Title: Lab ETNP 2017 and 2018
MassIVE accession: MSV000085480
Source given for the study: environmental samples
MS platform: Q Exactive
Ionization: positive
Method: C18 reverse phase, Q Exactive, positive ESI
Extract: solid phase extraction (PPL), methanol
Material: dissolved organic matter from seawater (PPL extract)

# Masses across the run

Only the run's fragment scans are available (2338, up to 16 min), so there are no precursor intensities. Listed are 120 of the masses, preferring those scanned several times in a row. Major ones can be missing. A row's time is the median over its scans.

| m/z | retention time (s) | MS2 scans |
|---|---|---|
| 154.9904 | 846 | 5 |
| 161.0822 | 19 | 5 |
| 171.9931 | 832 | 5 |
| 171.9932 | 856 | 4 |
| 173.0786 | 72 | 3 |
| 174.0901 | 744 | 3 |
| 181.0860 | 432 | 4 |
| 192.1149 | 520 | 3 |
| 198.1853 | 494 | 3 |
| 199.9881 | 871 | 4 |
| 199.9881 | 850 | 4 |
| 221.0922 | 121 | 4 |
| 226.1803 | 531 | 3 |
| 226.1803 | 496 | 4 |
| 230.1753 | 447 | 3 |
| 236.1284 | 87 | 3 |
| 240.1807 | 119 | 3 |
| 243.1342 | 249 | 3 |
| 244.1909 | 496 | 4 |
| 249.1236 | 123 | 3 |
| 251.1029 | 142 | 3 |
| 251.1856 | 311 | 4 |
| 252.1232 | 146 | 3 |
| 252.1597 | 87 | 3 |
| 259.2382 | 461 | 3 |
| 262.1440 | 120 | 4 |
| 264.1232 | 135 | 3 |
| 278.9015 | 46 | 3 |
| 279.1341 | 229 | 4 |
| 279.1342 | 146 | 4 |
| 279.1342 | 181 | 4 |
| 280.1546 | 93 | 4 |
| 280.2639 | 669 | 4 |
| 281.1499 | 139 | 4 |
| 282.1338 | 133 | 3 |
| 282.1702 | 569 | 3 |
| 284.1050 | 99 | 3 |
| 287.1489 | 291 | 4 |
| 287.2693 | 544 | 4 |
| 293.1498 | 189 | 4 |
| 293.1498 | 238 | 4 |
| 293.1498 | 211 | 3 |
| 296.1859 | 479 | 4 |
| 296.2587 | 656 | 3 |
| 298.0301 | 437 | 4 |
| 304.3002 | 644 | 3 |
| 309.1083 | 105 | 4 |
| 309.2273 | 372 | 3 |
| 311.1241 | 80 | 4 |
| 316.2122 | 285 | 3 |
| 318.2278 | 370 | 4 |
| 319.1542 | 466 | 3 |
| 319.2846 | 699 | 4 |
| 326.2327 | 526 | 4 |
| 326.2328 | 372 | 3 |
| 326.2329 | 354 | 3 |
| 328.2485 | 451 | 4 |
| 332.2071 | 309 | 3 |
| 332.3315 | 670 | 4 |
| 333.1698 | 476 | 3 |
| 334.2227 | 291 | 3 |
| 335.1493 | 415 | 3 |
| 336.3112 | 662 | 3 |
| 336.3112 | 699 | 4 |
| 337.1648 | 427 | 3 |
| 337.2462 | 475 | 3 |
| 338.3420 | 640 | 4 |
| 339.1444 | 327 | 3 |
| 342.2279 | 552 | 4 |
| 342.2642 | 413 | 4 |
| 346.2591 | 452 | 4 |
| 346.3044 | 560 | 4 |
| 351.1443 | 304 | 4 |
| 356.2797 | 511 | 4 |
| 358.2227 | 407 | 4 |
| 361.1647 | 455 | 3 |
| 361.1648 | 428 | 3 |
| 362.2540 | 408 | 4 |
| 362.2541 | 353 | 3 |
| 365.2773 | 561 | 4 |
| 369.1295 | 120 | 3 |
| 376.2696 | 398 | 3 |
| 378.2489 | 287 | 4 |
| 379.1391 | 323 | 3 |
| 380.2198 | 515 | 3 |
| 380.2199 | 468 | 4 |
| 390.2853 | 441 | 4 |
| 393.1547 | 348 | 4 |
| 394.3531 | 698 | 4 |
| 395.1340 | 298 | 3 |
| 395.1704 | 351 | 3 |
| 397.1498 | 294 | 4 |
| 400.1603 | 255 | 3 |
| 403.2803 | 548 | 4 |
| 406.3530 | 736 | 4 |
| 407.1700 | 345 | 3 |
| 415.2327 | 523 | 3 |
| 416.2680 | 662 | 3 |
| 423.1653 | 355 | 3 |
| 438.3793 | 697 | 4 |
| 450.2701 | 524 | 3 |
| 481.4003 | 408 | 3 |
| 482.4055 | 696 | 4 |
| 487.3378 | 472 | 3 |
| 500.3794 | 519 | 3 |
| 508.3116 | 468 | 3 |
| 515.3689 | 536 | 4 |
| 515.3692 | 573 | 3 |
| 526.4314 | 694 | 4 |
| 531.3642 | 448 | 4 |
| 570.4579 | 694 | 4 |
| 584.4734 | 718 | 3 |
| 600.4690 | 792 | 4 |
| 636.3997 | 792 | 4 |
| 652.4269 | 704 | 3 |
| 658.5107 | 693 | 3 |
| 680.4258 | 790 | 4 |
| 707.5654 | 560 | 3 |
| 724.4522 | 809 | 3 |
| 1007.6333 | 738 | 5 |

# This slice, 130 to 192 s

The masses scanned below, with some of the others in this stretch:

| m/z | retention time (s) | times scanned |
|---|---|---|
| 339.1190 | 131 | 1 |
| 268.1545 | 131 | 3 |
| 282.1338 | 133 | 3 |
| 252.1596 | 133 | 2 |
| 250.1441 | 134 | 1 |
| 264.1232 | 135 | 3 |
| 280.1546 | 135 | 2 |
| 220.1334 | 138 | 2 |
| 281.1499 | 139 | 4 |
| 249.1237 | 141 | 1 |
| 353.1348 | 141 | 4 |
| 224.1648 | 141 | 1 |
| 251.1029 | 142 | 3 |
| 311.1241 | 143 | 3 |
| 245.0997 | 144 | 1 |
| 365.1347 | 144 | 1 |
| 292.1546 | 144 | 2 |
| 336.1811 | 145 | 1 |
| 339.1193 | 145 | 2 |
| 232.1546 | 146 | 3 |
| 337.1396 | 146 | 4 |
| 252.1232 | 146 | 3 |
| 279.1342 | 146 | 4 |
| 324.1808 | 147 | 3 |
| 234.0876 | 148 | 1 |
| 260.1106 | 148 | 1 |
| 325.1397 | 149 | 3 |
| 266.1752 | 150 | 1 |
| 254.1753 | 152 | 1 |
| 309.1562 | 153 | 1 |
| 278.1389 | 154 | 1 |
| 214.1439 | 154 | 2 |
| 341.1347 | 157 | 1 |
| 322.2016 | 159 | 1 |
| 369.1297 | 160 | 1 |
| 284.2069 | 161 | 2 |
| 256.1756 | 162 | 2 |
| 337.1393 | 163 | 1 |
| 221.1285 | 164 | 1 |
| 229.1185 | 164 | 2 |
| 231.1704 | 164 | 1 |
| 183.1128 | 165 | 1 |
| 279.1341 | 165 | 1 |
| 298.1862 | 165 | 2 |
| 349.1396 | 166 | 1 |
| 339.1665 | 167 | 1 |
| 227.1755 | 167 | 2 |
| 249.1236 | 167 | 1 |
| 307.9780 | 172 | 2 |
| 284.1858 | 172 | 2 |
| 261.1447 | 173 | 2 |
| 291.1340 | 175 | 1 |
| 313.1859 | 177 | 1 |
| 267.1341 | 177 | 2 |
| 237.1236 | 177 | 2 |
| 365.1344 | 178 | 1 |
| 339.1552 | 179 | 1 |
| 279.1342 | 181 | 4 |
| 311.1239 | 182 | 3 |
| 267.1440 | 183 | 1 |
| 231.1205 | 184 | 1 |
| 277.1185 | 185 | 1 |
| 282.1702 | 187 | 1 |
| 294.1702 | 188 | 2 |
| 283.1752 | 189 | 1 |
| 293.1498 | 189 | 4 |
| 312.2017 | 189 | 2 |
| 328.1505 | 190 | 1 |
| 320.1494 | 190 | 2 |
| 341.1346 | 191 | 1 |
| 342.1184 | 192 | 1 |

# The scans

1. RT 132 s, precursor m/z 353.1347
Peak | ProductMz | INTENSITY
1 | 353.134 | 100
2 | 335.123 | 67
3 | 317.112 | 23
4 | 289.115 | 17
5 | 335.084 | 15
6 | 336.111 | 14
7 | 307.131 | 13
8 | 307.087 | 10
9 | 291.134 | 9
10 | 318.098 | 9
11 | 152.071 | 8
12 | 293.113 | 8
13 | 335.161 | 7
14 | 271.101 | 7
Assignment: Tentative composition C16H21N2O7+.
Peak formulas, by exact mass: m/z 152.071 C8H10NO2+; m/z 289.115 C12H19NO7+•; m/z 291.134 C15H19N2O4+ (CH2O3 lost); m/z 293.113 C14H17N2O5+ (C2H4O2 lost); m/z 318.098 C16H16NO6+ (H2O + NH3 lost); m/z 335.123 C16H19N2O6+ (H2O lost); m/z 353.134 precursor

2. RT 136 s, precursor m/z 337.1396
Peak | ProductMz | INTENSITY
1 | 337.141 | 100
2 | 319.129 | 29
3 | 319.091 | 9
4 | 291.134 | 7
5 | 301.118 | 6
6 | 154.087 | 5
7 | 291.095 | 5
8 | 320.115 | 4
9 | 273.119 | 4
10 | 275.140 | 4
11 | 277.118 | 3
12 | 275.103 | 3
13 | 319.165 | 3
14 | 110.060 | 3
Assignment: Tentative composition C16H21N2O6+.
Peak formulas, by exact mass: m/z 110.060 C6H8NO+; m/z 154.087 C8H12NO2+; m/z 275.103 C14H15N2O4+ (C2H6O2 lost); m/z 275.140 C15H19N2O3+ (CH2O3 lost); m/z 277.118 C14H17N2O4+ (C2H4O2 lost); m/z 291.134 C15H19N2O4+ (CH2O2 lost); m/z 301.118 C16H17N2O4+ (2 H2O lost); m/z 319.129 C16H19N2O5+ (H2O lost); m/z 337.141 precursor

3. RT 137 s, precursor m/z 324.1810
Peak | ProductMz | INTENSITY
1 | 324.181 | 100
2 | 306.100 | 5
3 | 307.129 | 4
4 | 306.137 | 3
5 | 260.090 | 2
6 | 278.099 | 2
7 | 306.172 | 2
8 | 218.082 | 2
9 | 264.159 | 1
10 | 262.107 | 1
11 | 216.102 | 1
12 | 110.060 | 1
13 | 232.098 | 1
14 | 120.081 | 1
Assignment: Tentative composition C17H26NO5+. A better scan would help confirm this.

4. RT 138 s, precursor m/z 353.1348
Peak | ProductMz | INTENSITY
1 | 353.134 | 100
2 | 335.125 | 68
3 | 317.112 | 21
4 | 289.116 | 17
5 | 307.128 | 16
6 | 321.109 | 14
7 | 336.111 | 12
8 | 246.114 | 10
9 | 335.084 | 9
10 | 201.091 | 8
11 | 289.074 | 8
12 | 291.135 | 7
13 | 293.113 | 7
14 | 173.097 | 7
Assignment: Tentative composition C16H21N2O7+.
Peak formulas, by exact mass: m/z 173.097 C12H13O+; m/z 201.091 C13H13O2+; m/z 246.114 C14H16NO3+; m/z 289.116 C12H19NO7+•; m/z 291.135 C15H19N2O4+ (CH2O3 lost); m/z 293.113 C14H17N2O5+ (C2H4O2 lost); m/z 307.128 C15H19N2O5+ (CH2O2 lost); m/z 321.109 C15H17N2O6+ (CH4O lost); m/z 335.125 C16H19N2O6+ (H2O lost); m/z 353.134 precursor

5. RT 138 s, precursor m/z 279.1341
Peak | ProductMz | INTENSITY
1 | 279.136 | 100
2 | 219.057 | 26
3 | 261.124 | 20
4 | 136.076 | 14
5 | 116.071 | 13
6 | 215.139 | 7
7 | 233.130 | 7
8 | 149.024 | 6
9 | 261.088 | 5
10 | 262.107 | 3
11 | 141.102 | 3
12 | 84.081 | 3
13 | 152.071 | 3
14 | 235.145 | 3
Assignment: Composition C14H19N2O4+; not identified further. A better scan would help confirm this.
Peak formulas, by exact mass: m/z 84.081 C5H10N+; m/z 116.071 C5H10NO2+; m/z 136.076 C8H10NO+; m/z 141.102 C7H13N2O+; m/z 149.024 C8H5O3+; m/z 152.071 C8H10NO2+; m/z 233.130 C13H17N2O2+ (CH2O2 lost); m/z 235.145 C13H19N2O2+ (CO2 lost); m/z 261.124 C14H17N2O3+ (H2O lost); m/z 262.107 C14H16NO4+ (NH3 lost); m/z 279.136 precursor

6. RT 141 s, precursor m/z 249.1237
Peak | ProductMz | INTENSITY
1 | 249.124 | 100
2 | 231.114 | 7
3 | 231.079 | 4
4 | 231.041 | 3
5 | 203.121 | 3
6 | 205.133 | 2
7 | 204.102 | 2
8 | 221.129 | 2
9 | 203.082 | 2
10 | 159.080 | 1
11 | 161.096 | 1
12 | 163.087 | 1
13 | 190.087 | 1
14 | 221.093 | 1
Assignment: Tentative composition C13H17N2O3+.
Peak formulas, by exact mass: m/z 159.080 C11H11O+ (C2H6N2O2 lost); m/z 161.096 C11H13O+ (C2H4N2O2 lost); m/z 163.087 C9H11N2O+ (C4H6O2 lost); m/z 190.087 C11H12NO2+ (C2H5NO lost); m/z 203.082 C11H11N2O2+ (C2H6O lost); m/z 204.102 C12H14NO2+ (CH3NO lost); m/z 205.133 C12H17N2O+ (CO2 lost); m/z 221.093 C11H13N2O3+ (C2H4 lost); m/z 221.129 C12H17N2O2+ (CO lost); m/z 249.124 precursor

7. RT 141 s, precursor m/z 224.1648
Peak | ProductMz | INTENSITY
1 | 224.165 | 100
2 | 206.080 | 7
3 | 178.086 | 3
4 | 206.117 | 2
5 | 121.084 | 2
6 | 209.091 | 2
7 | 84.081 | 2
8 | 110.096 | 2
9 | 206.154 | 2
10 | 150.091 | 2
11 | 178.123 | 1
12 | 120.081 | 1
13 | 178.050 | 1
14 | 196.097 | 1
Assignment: Tentative composition C13H22NO2+.

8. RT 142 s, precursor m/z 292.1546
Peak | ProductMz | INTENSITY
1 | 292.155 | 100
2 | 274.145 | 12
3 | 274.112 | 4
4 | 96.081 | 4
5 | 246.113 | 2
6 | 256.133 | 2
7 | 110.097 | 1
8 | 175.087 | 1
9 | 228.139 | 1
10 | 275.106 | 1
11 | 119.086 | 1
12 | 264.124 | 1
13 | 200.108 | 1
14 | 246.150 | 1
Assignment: Likely formula C16H21NO4 ([M+H]+, ion C16H22NO4+).
Peak formulas, by exact mass: m/z 96.081 C6H10N+; m/z 110.097 C7H12N+; m/z 119.086 C9H11+; m/z 200.108 C13H14NO+ (C3H8O3 lost); m/z 228.139 C15H18NO+ (CH2O2 + H2O lost); m/z 246.113 C14H16NO3+ (C2H6O lost); m/z 256.133 C16H18NO2+ (2 H2O lost); m/z 264.124 C14H18NO4+ (C2H4 lost); m/z 274.145 C16H20NO3+ (H2O lost); m/z 292.155 precursor

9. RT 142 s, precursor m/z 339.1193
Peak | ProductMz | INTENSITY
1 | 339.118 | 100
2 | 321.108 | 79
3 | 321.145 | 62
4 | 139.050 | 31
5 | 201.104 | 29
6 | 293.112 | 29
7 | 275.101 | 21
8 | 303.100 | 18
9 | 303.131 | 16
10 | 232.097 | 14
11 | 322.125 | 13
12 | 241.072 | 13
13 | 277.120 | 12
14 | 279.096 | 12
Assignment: Composition C15H19N2O7+; not identified further.

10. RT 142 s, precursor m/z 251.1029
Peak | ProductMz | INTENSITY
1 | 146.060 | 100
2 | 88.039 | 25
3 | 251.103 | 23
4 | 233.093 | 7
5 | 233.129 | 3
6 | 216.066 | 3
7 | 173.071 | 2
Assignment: Likely formula C12H14N2O4 ([M+H]+, ion C12H15N2O4+).
Ranked candidates for C12H14N2O4 [M+H]+: COC(=O)C(N)CC1(O)C(=O)Nc2ccccc21 (in silico), p=10%; other, p=90%
Peak formulas, by exact mass: m/z 88.039 C3H6NO2+; m/z 146.060 C9H8NO+; m/z 233.093 C12H13N2O3+ (H2O lost); m/z 251.103 precursor

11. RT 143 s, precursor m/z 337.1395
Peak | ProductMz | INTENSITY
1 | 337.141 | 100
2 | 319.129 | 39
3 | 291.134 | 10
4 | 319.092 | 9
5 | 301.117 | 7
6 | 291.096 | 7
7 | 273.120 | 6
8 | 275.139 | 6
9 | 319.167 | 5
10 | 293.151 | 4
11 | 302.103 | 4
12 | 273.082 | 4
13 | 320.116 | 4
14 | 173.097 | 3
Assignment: Likely formula C16H20N2O6 ([M+H]+, ion C16H21N2O6+).
Peak formulas, by exact mass: m/z 173.097 C12H13O+; m/z 273.120 C12H19NO6+•; m/z 275.139 C15H19N2O3+ (CH2O3 lost); m/z 291.134 C15H19N2O4+ (CH2O2 lost); m/z 293.151 C15H21N2O4+ (CO2 lost); m/z 302.103 C16H16NO5+ (H2O + NH3 lost); m/z 319.129 C16H19N2O5+ (H2O lost); m/z 337.141 precursor

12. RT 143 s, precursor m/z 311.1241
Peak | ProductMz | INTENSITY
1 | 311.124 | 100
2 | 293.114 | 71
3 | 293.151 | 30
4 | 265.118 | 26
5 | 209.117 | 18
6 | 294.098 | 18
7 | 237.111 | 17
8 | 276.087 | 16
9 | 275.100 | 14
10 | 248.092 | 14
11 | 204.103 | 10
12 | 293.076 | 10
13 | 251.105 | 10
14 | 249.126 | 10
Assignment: Likely formula C14H18N2O6 ([M+H]+, ion C14H19N2O6+).
Peak formulas, by exact mass: m/z 204.103 C12H14NO2+; m/z 209.117 C12H17O3+; m/z 248.092 C13H14NO4+ (CH5NO2 lost); m/z 265.118 C13H17N2O4+ (CH2O2 lost); m/z 276.087 C14H14NO5+ (H2O + NH3 lost); m/z 293.114 C14H17N2O5+ (H2O lost); m/z 294.098 C14H16NO6+ (NH3 lost); m/z 311.124 precursor

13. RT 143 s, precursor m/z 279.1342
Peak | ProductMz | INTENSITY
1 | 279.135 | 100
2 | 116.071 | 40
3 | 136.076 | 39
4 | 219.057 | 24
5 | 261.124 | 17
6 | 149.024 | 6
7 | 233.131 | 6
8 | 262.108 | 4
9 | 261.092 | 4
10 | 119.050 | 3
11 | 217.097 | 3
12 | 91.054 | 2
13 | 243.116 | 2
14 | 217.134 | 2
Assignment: Tentatively tyrosyl-proline, NC(Cc1ccc(O)cc1)C(=O)N1CCCC1C(=O)O or a related isomer (C14H18N2O4, [M+H]+). Class: Carboxylic acids and derivatives.
Ranked candidates for C14H18N2O4 [M+H]+: tyrosyl-proline, NC(Cc1ccc(O)cc1)C(=O)N1CCCC1C(=O)O, p=11%; other, p=89%
Peak formulas, by exact mass: m/z 91.054 C7H7+; m/z 116.071 C5H10NO2+; m/z 119.050 C8H7O+; m/z 136.076 C8H10NO+; m/z 149.024 C8H5O3+; m/z 217.097 C12H13N2O2+ (C2H6O2 lost); m/z 217.134 C13H17N2O+ (CH2O3 lost); m/z 261.124 C14H17N2O3+ (H2O lost); m/z 262.108 C14H16NO4+ (NH3 lost); m/z 279.135 precursor

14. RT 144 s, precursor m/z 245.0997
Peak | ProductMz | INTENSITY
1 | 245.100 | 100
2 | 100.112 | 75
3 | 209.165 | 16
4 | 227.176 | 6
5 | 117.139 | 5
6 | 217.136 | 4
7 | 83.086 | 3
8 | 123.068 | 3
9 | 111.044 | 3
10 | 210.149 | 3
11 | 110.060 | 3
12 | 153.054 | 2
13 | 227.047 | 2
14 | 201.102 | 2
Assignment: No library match. No confident formula.

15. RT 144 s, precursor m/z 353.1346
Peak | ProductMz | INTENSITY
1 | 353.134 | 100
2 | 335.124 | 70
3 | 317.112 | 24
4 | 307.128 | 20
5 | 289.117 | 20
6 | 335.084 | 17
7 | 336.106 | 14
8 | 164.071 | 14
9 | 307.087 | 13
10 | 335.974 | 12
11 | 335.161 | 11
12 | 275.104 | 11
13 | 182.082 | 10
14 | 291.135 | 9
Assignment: Tentative composition C16H21N2O7+.
Peak formulas, by exact mass: m/z 164.071 C9H10NO2+; m/z 182.082 C9H12NO3+; m/z 275.104 C14H15N2O4+ (C2H6O3 lost); m/z 291.135 C15H19N2O4+ (CH2O3 lost); m/z 335.124 C16H19N2O6+ (H2O lost); m/z 353.134 precursor

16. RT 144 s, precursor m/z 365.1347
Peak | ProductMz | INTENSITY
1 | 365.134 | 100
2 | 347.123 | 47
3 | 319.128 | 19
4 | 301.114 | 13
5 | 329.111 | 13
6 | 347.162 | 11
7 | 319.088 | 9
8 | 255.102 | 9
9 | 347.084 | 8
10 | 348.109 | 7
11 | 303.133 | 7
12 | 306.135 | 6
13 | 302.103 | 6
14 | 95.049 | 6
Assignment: Tentative composition C17H21N2O7+.

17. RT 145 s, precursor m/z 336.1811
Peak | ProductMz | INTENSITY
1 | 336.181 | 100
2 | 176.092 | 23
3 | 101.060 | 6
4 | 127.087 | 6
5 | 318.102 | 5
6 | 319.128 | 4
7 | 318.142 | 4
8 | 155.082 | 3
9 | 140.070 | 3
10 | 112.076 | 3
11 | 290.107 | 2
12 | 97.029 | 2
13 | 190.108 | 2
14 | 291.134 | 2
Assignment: Tentative composition C18H26NO5+. A better scan would help confirm this.
Ranked candidates for C18H25NO5 [M+H]+: Senecionine, CC=C1CC(C)C(C)(O)C(=O)OCC2=CCN3CCC(OC1=O)C23, p=7%; COc1cc2c(c(O)c1OC)C13CCC(OC)CC1N(CC3)C2O, p=3%; other, p=90%
Peak formulas, by exact mass: m/z 97.029 C5H5O2+; m/z 101.060 C5H9O2+; m/z 112.076 C6H10NO+; m/z 140.070 C7H10NO2+; m/z 176.092 C7H14NO4+; m/z 190.108 C8H16NO4+; m/z 336.181 precursor

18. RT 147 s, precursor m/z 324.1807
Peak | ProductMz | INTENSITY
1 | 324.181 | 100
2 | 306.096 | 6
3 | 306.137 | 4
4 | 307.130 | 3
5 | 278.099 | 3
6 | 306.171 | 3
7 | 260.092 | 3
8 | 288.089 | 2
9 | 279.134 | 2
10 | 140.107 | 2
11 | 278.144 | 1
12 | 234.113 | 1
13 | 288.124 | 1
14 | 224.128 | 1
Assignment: Tentative composition C17H26NO5+. A better scan would help confirm this.

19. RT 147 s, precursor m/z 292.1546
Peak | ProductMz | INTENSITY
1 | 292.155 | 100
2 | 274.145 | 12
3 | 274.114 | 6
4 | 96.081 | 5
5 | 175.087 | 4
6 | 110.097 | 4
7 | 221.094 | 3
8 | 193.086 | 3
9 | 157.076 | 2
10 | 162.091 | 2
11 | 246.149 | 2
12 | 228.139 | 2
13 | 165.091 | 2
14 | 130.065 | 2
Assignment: Likely formula C16H21NO4 ([M+H]+, ion C16H22NO4+).
Peak formulas, by exact mass: m/z 96.081 C6H10N+; m/z 110.097 C7H12N+; m/z 130.065 C9H8N+; m/z 162.091 C10H12NO+; m/z 165.091 C10H13O2+; m/z 193.086 C11H13O3+ (C5H9NO lost); m/z 228.139 C15H18NO+ (CH2O2 + H2O lost); m/z 246.149 C15H20NO2+ (CH2O2 lost); m/z 274.145 C16H20NO3+ (H2O lost); m/z 292.155 precursor

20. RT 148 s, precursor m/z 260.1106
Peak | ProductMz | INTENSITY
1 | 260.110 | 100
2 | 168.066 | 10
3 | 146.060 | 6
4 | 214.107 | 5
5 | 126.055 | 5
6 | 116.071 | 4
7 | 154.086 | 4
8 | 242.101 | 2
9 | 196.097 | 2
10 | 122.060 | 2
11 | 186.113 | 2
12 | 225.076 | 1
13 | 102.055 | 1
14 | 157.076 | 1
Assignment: Tentative composition C9H19NNaO6+. Another ion of the same compound would help confirm this.
Peak formulas, by exact mass: m/z 102.055 C4H8NO2+; m/z 116.071 C5H10NO2+; m/z 122.060 C7H8NO+; m/z 126.055 C6H8NO2+; m/z 154.086 C8H12NO2+; m/z 168.066 C8H10NO3+; m/z 186.113 C9H16NO3+; m/z 260.110 precursor

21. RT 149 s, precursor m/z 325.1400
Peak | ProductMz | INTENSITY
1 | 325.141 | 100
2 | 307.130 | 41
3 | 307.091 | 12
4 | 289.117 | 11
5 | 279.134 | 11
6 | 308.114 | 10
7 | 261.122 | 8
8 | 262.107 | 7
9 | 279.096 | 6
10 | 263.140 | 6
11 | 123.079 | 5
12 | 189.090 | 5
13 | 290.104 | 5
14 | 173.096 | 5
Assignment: Likely formula C15H20N2O6 ([M+H]+, ion C15H21N2O6+).

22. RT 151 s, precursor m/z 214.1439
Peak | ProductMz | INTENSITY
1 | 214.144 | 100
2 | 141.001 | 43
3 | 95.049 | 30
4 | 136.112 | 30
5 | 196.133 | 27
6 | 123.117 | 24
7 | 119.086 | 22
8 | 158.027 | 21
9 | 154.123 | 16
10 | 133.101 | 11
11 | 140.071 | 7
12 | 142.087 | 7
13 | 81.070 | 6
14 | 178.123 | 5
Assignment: Likely formula C11H19NO3 ([M+H]+, ion C11H20NO3+).
Peak formulas, by exact mass: m/z 81.070 C6H9+; m/z 95.049 C6H7O+; m/z 119.086 C9H11+; m/z 123.117 C9H15+ (C2H5NO3 lost); m/z 133.101 C10H13+; m/z 136.112 C9H14N+ (C2H6O3 lost); m/z 140.071 C7H10NO2+ (C4H10O lost); m/z 142.087 C7H12NO2+ (C4H8O lost); m/z 154.123 C9H16NO+ (C2H4O2 lost); m/z 178.123 C11H16NO+ (2 H2O lost); m/z 196.133 C11H18NO2+ (H2O lost); m/z 214.144 precursor

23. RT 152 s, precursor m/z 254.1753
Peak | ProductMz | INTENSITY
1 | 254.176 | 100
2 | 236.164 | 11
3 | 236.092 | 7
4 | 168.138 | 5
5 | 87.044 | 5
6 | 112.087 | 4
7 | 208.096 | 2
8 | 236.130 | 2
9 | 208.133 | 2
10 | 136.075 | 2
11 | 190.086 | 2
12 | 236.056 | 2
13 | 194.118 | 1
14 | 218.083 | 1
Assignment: Tentative composition C14H24NO3+.
Peak formulas, by exact mass: m/z 87.044 C4H7O2+; m/z 136.075 C8H10NO+; m/z 168.138 C10H18NO+ (C4H6O2 lost); m/z 194.118 C11H16NO2+ (C3H8O lost); m/z 208.133 C12H18NO2+ (C2H6O lost); m/z 236.164 C14H22NO2+ (H2O lost); m/z 254.176 precursor

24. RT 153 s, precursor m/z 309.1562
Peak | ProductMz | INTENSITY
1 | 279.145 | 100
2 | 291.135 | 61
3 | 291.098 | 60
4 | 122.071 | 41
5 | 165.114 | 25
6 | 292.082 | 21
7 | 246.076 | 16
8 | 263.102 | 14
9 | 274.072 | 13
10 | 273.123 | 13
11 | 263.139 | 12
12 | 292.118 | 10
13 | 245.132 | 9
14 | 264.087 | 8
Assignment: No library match. No confident formula. Neutral losses: CH2O to 279.145. Small ions: 165.114 C8H13N4+, 122.071 C6H8N3+.

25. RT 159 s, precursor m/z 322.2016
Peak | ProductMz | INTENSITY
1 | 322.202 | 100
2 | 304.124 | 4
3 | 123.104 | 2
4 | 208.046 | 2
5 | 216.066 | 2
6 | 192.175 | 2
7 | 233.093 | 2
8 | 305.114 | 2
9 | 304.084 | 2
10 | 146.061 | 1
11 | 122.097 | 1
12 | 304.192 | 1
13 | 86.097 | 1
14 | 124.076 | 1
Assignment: Tentative composition C18H28NO4+.

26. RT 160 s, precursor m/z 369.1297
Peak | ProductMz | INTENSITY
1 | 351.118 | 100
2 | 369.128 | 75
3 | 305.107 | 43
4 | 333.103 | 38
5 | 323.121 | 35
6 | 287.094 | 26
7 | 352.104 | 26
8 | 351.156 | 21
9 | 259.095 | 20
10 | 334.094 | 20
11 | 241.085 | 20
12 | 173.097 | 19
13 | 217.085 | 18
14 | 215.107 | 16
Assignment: Composition C16H21N2O8+; not identified further.

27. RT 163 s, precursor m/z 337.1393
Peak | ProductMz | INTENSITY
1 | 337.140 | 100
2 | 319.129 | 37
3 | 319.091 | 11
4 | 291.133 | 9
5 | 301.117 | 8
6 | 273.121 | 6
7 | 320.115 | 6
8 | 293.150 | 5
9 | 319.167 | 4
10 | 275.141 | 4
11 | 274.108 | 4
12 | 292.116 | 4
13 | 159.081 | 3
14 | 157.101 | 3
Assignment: Tentative composition C16H21N2O6+.
Peak formulas, by exact mass: m/z 157.101 C12H13+; m/z 159.081 C11H11O+; m/z 273.121 C12H19NO6+•; m/z 274.108 C15H16NO4+ (CH5NO2 lost); m/z 293.150 C15H21N2O4+ (CO2 lost); m/z 319.129 C16H19N2O5+ (H2O lost); m/z 337.140 precursor

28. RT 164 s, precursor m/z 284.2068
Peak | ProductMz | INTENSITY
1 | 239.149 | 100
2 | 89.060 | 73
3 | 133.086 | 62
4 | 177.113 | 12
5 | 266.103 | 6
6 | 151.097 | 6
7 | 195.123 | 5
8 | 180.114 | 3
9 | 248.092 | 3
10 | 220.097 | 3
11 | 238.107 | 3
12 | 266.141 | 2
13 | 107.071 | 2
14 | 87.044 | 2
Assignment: [M+NH4]+ of C12H26O6; best candidate, uncertain: 3,6,9,12,15-Pentaoxaheptadecan-1-ol, CCOCCOCCOCCOCCOCCO. Class: Organooxygen compounds.
Ranked candidates for C12H26O6 [M+NH4]+: 3,6,9,12,15-Pentaoxaheptadecan-1-ol, CCOCCOCCOCCOCCOCCO, p=54%; other, p=46%
Peak formulas, by exact mass: m/z 89.060 C4H9O2+; m/z 133.086 C6H13O3+; m/z 151.097 C6H15O4+; m/z 195.123 C8H19O5+ (C4H11NO lost); m/z 239.149 C10H23O6+ (C2H7N lost)

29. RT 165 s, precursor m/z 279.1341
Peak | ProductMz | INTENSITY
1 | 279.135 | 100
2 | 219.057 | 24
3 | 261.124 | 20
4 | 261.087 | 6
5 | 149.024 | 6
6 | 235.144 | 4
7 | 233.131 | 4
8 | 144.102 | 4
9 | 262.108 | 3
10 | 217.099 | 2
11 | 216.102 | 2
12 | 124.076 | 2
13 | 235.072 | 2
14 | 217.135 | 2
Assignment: Composition C14H19N2O4+; not identified further. A better scan would help confirm this.
Peak formulas, by exact mass: m/z 124.076 C7H10NO+; m/z 144.102 C7H14NO2+; m/z 149.024 C8H5O3+; m/z 216.102 C13H14NO2+ (CH5NO2 lost); m/z 235.072 C11H11N2O4+ (C3H8 lost); m/z 235.144 C13H19N2O2+ (CO2 lost); m/z 261.124 C14H17N2O3+ (H2O lost); m/z 262.108 C14H16NO4+ (NH3 lost); m/z 279.135 precursor

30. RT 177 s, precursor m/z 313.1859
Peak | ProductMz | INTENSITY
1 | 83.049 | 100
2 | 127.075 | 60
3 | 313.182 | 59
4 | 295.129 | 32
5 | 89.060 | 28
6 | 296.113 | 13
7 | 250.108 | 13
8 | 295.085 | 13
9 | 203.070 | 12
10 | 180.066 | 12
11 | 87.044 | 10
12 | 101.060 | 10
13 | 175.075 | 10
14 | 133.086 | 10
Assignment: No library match. No confident formula. Small ions: 133.086 C6H13O3+, 101.060 C5H9O2+, 89.060 C4H9O2+, 87.044 C4H7O2+, 83.049 C5H7O+. Often a marker: 89.060 (polyethylene glycol unit); isomers are possible.

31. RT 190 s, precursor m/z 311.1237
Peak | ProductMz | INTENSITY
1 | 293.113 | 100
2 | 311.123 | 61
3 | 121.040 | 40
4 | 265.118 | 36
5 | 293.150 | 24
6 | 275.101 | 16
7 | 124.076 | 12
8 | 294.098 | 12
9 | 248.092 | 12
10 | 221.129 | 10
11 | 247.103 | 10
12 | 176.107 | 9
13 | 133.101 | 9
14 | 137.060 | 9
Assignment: Composition C14H19N2O6+; not identified further. A better scan would help confirm this.
Peak formulas, by exact mass: m/z 121.040 C6H5N2O+; m/z 124.076 C7H10NO+; m/z 133.101 C10H13+; m/z 137.060 C8H9O2+; m/z 176.107 C11H14NO+; m/z 221.129 C12H17N2O2+ (C2H2O4 lost); m/z 248.092 C13H14NO4+ (CH5NO2 lost); m/z 265.118 C13H17N2O4+ (CH2O2 lost); m/z 293.113 C14H17N2O5+ (H2O lost); m/z 294.098 C14H16NO6+ (NH3 lost); m/z 311.123 precursor

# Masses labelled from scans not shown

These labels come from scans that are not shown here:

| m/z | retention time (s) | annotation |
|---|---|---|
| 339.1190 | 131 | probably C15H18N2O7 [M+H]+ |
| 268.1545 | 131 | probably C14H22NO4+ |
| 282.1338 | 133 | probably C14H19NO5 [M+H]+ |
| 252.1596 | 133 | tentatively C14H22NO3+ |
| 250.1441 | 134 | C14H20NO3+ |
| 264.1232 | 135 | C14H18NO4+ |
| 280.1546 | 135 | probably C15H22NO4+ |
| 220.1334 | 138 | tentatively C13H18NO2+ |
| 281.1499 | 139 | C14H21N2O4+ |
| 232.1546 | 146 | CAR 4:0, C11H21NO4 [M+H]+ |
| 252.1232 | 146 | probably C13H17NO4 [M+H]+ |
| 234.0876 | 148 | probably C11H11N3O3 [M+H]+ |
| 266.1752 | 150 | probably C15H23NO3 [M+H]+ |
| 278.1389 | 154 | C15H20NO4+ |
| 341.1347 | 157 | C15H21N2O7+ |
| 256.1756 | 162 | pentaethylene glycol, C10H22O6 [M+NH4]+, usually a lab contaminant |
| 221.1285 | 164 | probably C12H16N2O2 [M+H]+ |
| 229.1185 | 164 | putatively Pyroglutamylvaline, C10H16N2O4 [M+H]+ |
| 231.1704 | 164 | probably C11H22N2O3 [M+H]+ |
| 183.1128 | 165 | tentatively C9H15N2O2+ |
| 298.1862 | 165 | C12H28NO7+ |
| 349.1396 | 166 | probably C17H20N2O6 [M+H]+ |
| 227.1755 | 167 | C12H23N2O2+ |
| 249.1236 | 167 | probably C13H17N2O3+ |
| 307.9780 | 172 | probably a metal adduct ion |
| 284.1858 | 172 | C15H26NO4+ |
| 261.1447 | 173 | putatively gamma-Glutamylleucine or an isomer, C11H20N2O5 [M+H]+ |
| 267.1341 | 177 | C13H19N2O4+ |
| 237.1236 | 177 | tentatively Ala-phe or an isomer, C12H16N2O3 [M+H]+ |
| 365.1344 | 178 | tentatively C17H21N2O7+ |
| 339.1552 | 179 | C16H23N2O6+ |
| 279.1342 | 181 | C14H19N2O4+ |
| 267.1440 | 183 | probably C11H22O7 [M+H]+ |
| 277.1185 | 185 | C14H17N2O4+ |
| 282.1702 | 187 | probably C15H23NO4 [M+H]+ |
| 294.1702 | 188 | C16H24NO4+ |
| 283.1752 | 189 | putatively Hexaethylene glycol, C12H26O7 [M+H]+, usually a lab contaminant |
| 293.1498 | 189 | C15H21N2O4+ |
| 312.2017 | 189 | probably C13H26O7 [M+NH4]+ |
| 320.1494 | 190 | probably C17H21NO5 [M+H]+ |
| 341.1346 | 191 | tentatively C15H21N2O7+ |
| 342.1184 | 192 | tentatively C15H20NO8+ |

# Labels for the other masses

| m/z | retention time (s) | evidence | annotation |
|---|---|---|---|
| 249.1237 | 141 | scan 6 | tentatively C13H17N2O3+ |
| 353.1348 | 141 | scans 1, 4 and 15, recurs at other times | tentatively C16H21N2O7+ (perhaps background, or a peak's tail) |
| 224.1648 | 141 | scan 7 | tentatively C13H22NO2+ |
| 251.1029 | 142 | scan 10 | probably C12H14N2O4 [M+H]+ |
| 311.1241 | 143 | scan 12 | probably C14H18N2O6 [M+H]+ |
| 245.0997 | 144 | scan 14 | unknown |
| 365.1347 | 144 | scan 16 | tentatively C17H21N2O7+ |
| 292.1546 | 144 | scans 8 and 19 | probably C16H21NO4 [M+H]+ |
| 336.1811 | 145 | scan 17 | tentatively C18H26NO5+ |
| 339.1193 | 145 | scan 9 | probably C15H19N2O7+ |
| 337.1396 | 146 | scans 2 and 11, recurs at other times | probably C16H20N2O6 [M+H]+ (perhaps background, or a peak's tail) |
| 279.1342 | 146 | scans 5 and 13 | tentatively tyrosyl-proline or an isomer, C14H18N2O4 [M+H]+ |
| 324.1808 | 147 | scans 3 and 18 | tentatively C17H26NO5+ |
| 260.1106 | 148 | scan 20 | tentatively C9H19NNaO6+ |
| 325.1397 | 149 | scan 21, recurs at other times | probably C15H20N2O6 [M+H]+ (perhaps background, or a peak's tail) |
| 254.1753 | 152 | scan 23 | tentatively C14H24NO3+ |
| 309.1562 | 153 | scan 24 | unknown |
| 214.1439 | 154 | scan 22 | probably C11H19NO3 [M+H]+ |
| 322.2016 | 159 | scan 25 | tentatively C18H28NO4+ |
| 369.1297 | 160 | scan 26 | probably C16H21N2O8+ |
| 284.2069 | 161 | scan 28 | tentatively 3,6,9,12,15-Pentaoxaheptadecan-1-ol, C12H26O6 [M+NH4]+, usually a lab contaminant |
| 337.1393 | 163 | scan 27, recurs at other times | tentatively C16H21N2O6+ (perhaps background, or a peak's tail) |
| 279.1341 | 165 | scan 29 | probably C14H19N2O4+ |
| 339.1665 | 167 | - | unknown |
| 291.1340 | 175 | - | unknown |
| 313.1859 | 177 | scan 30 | unknown |
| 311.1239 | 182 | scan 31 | probably C14H19N2O6+ |
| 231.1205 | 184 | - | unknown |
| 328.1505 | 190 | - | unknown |